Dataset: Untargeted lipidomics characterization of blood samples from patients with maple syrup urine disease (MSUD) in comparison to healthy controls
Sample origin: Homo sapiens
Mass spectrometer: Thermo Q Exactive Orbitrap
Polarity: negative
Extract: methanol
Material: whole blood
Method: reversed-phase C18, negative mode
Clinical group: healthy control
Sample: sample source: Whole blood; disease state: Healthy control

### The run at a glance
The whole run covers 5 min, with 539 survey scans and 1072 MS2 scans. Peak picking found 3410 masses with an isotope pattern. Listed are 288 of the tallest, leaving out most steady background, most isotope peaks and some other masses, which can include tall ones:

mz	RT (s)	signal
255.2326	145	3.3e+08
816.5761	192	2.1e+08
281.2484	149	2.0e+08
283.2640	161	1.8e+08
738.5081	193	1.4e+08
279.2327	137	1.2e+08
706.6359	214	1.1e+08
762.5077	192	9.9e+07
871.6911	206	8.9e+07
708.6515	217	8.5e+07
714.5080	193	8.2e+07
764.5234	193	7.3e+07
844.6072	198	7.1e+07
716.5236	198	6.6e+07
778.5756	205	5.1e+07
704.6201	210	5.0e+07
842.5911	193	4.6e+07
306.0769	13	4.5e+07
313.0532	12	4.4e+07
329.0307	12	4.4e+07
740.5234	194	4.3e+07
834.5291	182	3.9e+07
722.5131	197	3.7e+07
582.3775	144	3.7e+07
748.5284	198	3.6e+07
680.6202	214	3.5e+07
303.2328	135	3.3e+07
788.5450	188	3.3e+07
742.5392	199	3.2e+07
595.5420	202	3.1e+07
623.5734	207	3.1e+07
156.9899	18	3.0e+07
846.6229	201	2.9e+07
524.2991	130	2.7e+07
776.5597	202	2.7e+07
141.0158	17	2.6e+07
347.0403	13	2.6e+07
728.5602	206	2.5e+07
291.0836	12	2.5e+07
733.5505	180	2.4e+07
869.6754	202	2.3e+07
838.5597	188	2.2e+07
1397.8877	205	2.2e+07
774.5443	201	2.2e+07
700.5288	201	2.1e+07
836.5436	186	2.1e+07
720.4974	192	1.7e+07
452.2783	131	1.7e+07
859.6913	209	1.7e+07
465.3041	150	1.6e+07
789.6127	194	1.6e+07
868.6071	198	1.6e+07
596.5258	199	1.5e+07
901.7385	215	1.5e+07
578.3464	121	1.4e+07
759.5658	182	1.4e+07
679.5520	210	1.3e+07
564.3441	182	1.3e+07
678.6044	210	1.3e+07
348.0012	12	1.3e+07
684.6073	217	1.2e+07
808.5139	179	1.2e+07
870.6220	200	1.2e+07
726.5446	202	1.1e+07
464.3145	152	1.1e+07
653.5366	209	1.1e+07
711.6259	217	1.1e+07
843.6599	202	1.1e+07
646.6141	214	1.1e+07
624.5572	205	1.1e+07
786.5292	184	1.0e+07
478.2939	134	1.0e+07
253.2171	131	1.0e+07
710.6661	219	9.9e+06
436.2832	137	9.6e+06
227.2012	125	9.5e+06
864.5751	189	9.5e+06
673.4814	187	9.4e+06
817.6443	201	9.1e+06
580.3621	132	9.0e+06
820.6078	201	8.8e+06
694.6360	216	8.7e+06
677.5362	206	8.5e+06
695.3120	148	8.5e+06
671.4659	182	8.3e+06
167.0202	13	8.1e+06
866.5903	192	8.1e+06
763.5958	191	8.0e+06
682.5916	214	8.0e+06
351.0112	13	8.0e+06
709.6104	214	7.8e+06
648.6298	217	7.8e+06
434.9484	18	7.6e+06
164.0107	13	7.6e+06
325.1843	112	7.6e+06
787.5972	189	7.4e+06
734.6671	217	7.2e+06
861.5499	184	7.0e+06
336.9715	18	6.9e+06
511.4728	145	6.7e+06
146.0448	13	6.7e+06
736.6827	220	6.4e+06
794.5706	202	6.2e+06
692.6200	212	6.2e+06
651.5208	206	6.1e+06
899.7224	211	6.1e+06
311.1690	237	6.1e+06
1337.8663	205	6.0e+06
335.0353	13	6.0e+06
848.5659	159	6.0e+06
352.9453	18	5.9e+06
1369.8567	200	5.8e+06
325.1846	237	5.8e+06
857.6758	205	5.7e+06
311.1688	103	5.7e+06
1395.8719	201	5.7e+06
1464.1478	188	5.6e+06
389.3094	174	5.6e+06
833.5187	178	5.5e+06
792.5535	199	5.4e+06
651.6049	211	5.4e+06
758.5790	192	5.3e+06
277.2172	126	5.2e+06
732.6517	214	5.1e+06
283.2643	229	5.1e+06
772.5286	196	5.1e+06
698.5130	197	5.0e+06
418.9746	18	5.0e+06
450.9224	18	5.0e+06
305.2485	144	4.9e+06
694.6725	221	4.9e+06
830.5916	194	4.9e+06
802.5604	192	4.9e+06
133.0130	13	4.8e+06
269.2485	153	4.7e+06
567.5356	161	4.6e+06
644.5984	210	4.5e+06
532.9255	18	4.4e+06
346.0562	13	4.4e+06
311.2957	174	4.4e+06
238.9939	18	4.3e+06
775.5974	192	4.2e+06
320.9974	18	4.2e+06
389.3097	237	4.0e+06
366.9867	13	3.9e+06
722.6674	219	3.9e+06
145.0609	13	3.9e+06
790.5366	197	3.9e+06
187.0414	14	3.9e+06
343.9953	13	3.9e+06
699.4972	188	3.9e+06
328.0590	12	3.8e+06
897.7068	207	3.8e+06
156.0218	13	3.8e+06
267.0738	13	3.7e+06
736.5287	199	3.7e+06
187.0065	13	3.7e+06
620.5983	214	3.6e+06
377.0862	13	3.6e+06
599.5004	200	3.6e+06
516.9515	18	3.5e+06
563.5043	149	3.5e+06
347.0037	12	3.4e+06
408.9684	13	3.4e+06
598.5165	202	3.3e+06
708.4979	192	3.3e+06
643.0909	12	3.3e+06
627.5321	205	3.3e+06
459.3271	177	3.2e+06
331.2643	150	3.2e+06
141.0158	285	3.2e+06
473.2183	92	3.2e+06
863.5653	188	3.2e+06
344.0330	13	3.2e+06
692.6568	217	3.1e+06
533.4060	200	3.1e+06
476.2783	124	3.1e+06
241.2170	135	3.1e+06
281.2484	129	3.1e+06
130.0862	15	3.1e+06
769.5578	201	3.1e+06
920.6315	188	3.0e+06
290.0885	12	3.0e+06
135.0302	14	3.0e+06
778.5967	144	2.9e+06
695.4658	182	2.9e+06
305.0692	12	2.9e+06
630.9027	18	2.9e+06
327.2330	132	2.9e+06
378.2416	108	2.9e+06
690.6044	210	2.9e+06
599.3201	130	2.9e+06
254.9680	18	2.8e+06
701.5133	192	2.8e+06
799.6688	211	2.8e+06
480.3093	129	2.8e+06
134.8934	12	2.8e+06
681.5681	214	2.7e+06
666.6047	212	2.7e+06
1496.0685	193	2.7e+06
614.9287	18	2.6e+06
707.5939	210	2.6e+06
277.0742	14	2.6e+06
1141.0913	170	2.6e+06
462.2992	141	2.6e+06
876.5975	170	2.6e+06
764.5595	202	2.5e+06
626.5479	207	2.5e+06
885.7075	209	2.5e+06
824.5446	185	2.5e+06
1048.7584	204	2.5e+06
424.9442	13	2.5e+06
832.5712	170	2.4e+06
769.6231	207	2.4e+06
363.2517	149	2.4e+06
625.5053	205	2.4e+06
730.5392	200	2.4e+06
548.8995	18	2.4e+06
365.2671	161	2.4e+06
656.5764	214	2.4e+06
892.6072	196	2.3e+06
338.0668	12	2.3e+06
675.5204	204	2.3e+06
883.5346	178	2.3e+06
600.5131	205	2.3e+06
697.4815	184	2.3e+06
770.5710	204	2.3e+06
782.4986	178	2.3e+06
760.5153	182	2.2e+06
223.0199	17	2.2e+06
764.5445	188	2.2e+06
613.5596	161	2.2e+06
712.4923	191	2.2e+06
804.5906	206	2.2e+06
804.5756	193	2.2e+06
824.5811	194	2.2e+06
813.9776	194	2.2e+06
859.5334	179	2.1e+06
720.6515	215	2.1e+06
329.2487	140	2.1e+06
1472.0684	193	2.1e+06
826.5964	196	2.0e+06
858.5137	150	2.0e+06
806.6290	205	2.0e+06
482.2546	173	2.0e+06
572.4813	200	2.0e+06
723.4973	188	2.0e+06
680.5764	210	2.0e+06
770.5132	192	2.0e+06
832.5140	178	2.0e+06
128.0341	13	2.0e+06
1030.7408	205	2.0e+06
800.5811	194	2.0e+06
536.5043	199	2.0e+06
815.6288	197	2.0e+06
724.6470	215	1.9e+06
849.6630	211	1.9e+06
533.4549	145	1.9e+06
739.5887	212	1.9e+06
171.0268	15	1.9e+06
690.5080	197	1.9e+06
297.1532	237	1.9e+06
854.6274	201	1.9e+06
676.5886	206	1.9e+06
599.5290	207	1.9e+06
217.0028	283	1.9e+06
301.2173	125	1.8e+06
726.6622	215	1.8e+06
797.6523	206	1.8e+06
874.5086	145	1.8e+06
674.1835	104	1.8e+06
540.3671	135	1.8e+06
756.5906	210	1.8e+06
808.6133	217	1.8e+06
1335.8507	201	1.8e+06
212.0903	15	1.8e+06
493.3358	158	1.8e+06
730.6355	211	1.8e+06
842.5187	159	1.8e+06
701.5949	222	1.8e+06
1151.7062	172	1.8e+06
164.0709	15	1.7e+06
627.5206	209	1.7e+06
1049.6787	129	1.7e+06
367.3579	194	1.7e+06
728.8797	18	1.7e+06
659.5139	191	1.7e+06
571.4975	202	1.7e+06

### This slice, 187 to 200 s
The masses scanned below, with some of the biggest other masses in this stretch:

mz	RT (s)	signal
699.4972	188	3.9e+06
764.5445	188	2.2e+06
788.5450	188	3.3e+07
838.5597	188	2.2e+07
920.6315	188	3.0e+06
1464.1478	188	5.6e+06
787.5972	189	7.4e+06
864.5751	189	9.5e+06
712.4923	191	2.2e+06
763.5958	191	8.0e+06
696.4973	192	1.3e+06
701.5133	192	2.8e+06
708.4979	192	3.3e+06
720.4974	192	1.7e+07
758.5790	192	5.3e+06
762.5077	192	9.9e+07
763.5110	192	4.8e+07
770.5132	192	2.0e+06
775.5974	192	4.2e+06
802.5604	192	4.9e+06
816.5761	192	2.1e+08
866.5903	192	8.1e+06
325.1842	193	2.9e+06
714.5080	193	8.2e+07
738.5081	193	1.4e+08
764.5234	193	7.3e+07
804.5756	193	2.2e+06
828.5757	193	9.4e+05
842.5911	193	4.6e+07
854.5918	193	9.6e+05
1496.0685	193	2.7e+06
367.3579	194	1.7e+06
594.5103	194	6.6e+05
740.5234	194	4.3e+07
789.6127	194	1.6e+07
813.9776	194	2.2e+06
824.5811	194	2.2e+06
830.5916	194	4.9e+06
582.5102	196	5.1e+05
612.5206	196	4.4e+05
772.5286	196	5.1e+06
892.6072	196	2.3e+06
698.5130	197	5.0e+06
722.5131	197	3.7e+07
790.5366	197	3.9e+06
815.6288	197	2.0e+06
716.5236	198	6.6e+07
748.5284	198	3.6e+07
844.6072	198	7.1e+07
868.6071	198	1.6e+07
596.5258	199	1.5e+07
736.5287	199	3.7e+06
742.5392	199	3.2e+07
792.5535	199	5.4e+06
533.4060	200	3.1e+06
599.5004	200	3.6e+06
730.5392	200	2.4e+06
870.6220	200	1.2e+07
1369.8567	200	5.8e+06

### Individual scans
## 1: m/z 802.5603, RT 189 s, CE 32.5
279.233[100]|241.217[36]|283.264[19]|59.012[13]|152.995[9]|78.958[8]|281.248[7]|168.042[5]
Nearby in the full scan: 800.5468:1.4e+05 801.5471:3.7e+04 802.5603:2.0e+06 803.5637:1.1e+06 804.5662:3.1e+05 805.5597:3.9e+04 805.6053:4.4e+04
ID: Ion formula C43H81NO10P-; adduct and structure open. Confidence 1.00. Class: Glycerophospholipids.
Peaks: 283.264 = C18H35O2- | 281.248 = C18H33O2- | 279.233 = C18H31O2- | 241.217 = C15H29O2- | 168.042 = C4H11NO4P- | 152.995 = C3H6O5P-

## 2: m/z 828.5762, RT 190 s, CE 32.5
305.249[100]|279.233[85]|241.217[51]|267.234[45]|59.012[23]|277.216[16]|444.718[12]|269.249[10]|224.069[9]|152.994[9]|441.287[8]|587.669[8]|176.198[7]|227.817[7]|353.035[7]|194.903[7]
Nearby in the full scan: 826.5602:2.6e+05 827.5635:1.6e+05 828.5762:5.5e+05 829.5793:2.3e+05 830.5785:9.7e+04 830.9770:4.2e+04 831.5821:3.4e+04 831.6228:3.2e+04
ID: Ion formula C45H83NO10P-; adduct and structure open.

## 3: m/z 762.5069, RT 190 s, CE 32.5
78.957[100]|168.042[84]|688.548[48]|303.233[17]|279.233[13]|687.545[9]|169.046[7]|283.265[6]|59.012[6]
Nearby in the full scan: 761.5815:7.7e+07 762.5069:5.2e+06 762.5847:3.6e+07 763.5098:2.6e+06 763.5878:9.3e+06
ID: Best ion formula, uncertain: C43H73NO8P-. Much of the strong signal is not assigned to this ion. The spectrum may be mixed.

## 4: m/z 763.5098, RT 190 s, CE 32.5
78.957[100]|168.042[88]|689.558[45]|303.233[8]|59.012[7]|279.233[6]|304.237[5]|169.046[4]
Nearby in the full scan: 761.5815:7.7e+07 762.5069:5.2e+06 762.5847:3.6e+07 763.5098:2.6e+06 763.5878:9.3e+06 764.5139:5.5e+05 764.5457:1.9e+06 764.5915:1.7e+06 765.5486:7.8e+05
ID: Ion formula C43H73NO8P-; adduct and structure open. What was isolated is the M+1 isotope of that ion. The spectrum may be mixed.

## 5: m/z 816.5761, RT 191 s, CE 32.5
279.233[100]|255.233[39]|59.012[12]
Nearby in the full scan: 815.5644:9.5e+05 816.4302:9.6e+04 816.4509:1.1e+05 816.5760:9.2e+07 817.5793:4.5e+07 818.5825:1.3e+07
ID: Ion C44H83NO10P-, likely [M+CH3COO]- of C42H80NO8P; structure open. Confidence 0.98.
Peaks: 279.233 = C18H31O2- | 255.233 = C16H31O2-

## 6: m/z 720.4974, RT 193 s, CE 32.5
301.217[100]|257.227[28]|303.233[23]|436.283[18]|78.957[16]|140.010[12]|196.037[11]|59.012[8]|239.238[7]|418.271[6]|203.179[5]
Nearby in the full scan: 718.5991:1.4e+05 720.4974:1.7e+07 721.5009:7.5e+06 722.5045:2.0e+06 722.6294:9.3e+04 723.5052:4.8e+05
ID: A weak lead: PE O-36:6, C41H72NO7P, [M-H]-. Confidence 0.51.
Peaks: 436.283 = C21H43NO6P- | 418.271 = C21H41NO5P- | 303.233 = C20H31O2- | 301.217 = C20H29O2- | 257.227 = C19H29- | 239.238 = C16H31O- | 203.179 = C15H23- | 196.037 = C5H11NO5P- | 140.010 = C6H4O4-•

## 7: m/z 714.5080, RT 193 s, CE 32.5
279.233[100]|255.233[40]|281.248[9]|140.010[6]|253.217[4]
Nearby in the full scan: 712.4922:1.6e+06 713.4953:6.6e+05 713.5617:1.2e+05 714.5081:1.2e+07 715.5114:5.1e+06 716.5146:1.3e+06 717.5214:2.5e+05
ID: Level 3: PE 16:0_18:2 | C39H74NO8P | [M-H]-. Chain lengths come from the fragments; sn-positions and double-bond positions are open.
Peaks: 281.248 = C18H33O2- | 279.233 = C18H31O2- | 255.233 = C16H31O2- | 253.217 = C16H29O2- | 140.010 = C2H7NO4P-

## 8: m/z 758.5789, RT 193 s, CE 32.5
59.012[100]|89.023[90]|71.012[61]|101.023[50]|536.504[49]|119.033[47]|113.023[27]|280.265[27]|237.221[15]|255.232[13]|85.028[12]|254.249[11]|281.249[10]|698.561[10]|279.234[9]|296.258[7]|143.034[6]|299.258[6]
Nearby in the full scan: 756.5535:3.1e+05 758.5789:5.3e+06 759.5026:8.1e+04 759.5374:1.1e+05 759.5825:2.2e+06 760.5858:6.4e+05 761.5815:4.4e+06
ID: Ion formula C42H80NO10-; adduct and structure open. Much of the strong signal is not assigned to this ion.

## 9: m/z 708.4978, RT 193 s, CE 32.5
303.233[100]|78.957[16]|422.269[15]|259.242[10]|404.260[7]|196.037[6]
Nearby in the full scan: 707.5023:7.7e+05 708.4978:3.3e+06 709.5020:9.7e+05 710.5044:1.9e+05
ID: Ion C40H71NO7P-, likely [M-H]- of C40H72NO7P; structure open. Confidence 0.97.
Peaks: 303.233 = C20H31O2- | 259.242 = C19H31- | 196.037 = C5H11NO5P-

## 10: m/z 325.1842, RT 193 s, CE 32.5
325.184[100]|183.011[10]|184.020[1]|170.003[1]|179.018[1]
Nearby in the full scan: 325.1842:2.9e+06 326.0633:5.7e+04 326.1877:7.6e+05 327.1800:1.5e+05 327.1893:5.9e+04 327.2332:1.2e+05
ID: Ion C18H29O3S-, likely [M-H]- of C18H30O3S; structure open. Confidence 0.98. Class: Benzene and substituted derivatives.
Peaks: 325.184 = C18H29O3S- precursor | 183.011 = C8H7O3S-

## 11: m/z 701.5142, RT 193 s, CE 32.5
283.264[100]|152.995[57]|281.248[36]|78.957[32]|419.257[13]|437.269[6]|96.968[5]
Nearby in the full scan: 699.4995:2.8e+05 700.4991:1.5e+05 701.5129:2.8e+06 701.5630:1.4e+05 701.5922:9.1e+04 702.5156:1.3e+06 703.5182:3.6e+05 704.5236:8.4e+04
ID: The fragments point to phosphatidic acid: PA 18:0_18:1, C39H75O8P, [M-H]-.
Peaks: 419.257 = C21H40O6P- | 283.264 = C18H35O2- | 281.248 = C18H33O2- | 152.995 = C3H6O5P-

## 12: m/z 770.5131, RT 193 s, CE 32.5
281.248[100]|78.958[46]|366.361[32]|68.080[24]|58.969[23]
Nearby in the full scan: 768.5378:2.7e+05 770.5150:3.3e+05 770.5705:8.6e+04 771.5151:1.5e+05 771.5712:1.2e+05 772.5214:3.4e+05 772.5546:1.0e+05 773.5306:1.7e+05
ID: Ion C45H73NO7P-, likely [M-H]- of C45H74NO7P; structure open. Confidence 0.93. Class: Glycerophospholipids. A better scan would help confirm this.
Peaks: 281.248 = C18H33O2-

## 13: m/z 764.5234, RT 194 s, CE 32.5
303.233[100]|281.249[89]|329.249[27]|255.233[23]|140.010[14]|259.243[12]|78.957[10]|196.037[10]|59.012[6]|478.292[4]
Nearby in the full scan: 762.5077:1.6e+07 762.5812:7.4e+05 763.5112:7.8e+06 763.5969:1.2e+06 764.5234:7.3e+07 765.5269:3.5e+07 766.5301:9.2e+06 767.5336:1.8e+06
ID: PE 18:1_20:4, C43H76NO8P, [M-H]-; phosphatidylethanolamine by its class-specific fragments.
Peaks: 478.292 = C23H45NO7P- | 329.249 = C22H33O2- | 303.233 = C20H31O2- | 281.249 = C18H33O2- | 259.243 = C19H31- | 255.233 = C16H31O2- | 196.037 = C5H11NO5P- | 140.010 = C6H4O4-•

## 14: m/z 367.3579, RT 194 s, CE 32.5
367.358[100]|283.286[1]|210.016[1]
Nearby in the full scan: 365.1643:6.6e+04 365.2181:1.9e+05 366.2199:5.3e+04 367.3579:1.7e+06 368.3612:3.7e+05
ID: Best ion formula, uncertain: C24H47O2-. May be an in-source fragment.

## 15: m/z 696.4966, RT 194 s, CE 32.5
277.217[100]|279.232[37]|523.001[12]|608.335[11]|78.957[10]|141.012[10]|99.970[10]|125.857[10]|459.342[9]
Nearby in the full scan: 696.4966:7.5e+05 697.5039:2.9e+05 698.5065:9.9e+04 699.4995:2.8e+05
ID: Ion C39H71NO7P-, likely [M-H]- of C39H72NO7P; structure open. Confidence 0.72. Class: Glycerophospholipids.
Peaks: 279.232 = C18H31O2- | 277.217 = C18H29O2-

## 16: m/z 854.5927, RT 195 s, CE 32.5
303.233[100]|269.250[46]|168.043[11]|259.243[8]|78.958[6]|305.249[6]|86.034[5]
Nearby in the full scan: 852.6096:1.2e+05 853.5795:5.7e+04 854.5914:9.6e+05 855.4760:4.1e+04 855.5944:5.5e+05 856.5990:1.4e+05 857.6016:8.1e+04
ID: Ion C47H85NO10P-, likely [M+HCOO]- of C46H84NO8P; structure open. Confidence 0.96. Class: Glycerophospholipids.
Peaks: 305.249 = C20H33O2- | 303.233 = C20H31O2- | 259.243 = C19H31- | 168.043 = C4H11NO4P-

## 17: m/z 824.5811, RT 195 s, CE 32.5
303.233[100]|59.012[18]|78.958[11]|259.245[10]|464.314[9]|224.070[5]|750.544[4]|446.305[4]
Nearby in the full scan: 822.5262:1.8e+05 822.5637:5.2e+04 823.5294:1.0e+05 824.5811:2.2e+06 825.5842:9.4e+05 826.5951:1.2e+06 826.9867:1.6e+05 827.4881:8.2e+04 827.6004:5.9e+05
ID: A weak lead: PC O-36:5, C44H80NO7P, [M+CH3COO]-. Confidence 0.56.
Peaks: 750.544 = C43H77NO7P- loss of C3H6O2 | 464.314 = C23H47NO6P- | 446.305 = C30H40NO2- | 303.233 = C20H31O2- | 224.070 = C7H15NO5P-

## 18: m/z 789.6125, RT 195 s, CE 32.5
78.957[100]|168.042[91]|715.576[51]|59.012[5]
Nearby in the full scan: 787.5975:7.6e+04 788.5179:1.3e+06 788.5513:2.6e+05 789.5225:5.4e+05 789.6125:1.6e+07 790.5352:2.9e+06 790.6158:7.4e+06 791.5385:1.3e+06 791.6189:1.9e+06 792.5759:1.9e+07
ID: Ion formula C43H86N2O8P-; adduct and structure open. Confidence 1.00. Class: Sphingolipids.
Peaks: 715.576 = C40H80N2O6P- loss of C3H6O2 | 168.042 = C4H11NO4P-

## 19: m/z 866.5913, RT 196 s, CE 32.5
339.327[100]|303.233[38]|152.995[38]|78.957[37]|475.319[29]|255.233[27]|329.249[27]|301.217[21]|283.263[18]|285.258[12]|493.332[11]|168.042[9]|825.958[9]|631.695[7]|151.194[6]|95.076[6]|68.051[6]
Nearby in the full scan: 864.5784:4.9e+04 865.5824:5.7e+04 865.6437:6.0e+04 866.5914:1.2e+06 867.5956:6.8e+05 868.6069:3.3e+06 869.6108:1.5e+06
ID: Ion formula C48H85NO10P-; adduct and structure open. Confidence 0.99. Class: Glycerophospholipids.
Peaks: 493.332 = C28H48NO4P-• | 303.233 = C20H31O2- | 301.217 = C20H29O2- | 285.258 = C21H33- | 283.263 = C18H35O2- | 255.233 = C16H31O2- | 152.995 = C3H6O5P- | 68.051 = C4H6N-

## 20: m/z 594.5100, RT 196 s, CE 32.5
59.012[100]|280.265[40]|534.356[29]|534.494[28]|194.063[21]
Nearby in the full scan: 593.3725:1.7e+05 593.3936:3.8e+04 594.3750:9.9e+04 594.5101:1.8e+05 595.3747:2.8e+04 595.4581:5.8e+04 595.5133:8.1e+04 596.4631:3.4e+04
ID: Best ion formula, uncertain: C36H68NO5-. Much of the strong signal is not assigned to this ion.

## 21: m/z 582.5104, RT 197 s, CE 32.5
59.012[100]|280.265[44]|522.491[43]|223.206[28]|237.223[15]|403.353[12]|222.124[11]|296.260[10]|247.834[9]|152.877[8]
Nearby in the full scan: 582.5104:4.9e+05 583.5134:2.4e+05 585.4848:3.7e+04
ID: Ion formula C35H68NO5-; adduct and structure open. A better scan would help confirm this.

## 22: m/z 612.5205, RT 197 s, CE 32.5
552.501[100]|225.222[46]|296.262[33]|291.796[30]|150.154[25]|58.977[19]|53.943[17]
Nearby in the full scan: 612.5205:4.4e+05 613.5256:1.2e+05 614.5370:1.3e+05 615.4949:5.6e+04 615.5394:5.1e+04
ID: Ion formula C36H70NO6-; adduct and structure open.

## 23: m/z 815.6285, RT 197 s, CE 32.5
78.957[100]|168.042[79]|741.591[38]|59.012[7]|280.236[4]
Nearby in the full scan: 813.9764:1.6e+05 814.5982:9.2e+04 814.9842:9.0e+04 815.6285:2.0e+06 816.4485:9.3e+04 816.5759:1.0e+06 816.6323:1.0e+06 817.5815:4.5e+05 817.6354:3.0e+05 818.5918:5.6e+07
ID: Ion formula C45H88N2O8P-; adduct and structure open. Confidence 1.00.
Peaks: 741.591 = C42H82N2O6P- loss of C3H6O2 | 168.042 = C4H11NO4P-

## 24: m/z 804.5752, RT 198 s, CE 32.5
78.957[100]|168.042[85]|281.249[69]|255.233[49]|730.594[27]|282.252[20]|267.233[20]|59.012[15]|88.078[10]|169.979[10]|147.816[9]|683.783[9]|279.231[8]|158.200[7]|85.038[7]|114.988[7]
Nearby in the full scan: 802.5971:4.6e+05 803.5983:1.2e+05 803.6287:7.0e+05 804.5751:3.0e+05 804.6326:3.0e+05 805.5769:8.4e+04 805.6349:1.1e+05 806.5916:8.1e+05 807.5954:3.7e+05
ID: Ion formula C43H83NO10P-; adduct and structure open. A better scan would help confirm this. Confidence 0.96.
Peaks: 281.249 = C18H33O2- | 267.233 = C17H31O2- | 255.233 = C16H31O2- | 168.042 = C4H11NO4P-

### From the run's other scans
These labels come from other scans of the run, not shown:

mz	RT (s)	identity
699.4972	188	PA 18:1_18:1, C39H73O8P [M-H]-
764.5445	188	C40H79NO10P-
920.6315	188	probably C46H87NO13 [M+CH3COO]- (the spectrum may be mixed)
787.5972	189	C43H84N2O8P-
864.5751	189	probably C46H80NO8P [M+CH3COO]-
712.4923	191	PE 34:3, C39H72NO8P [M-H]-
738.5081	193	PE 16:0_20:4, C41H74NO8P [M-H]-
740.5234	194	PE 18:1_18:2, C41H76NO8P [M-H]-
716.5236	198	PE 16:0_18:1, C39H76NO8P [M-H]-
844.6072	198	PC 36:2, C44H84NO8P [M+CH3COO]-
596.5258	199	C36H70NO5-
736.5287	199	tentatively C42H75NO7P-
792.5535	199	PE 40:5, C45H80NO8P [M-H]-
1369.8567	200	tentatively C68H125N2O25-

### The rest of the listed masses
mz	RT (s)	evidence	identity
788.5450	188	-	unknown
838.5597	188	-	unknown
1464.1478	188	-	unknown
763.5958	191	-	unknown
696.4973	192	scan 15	probably C39H72NO7P [M-H]-
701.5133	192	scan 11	PA 18:0_18:1, C39H75O8P [M-H]-
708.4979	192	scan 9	probably C40H72NO7P [M-H]-
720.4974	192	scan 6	tentatively PE O-36:6, C41H72NO7P [M-H]-
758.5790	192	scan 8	probably C42H80NO10- (the spectrum may be mixed)
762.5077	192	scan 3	tentatively C43H73NO8P- (the spectrum may be mixed)
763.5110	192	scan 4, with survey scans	probably an isotope peak of 762.5077
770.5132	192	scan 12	probably C45H74NO7P [M-H]-
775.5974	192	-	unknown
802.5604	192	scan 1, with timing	probably [M+HCOO]- of the molecule that gives 816.5761 (C42H80NO8P)
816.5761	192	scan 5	probably C42H80NO8P [M+CH3COO]-
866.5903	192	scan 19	C48H85NO10P-
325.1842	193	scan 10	probably C18H30O3S [M-H]-
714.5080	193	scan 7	PE 16:0_18:2, C39H74NO8P [M-H]-
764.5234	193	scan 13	PE 18:1_20:4, C43H76NO8P [M-H]-
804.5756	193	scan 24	probably C43H83NO10P-
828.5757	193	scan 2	probably C45H83NO10P-
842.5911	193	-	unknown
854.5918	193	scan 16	probably C46H84NO8P [M+HCOO]-
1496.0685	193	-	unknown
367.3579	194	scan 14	tentatively C24H47O2-
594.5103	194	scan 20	tentatively C36H68NO5- (the spectrum may be mixed)
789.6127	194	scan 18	C43H86N2O8P-
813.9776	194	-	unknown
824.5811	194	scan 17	tentatively PC O-36:5, C44H80NO7P [M+CH3COO]-
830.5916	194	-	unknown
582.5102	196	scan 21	probably C35H68NO5-
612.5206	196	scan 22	probably C36H70NO6-
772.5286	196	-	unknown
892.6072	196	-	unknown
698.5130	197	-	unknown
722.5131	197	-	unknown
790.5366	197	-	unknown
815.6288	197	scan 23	C45H88N2O8P-
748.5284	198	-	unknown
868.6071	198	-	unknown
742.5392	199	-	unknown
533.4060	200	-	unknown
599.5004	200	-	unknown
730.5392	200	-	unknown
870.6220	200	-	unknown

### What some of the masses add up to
- At 192 s, 2 masses probably come from one molecule, C42H80NO8P: 816.5761 [M+CH3COO]- and 802.5604 [M+HCOO]-.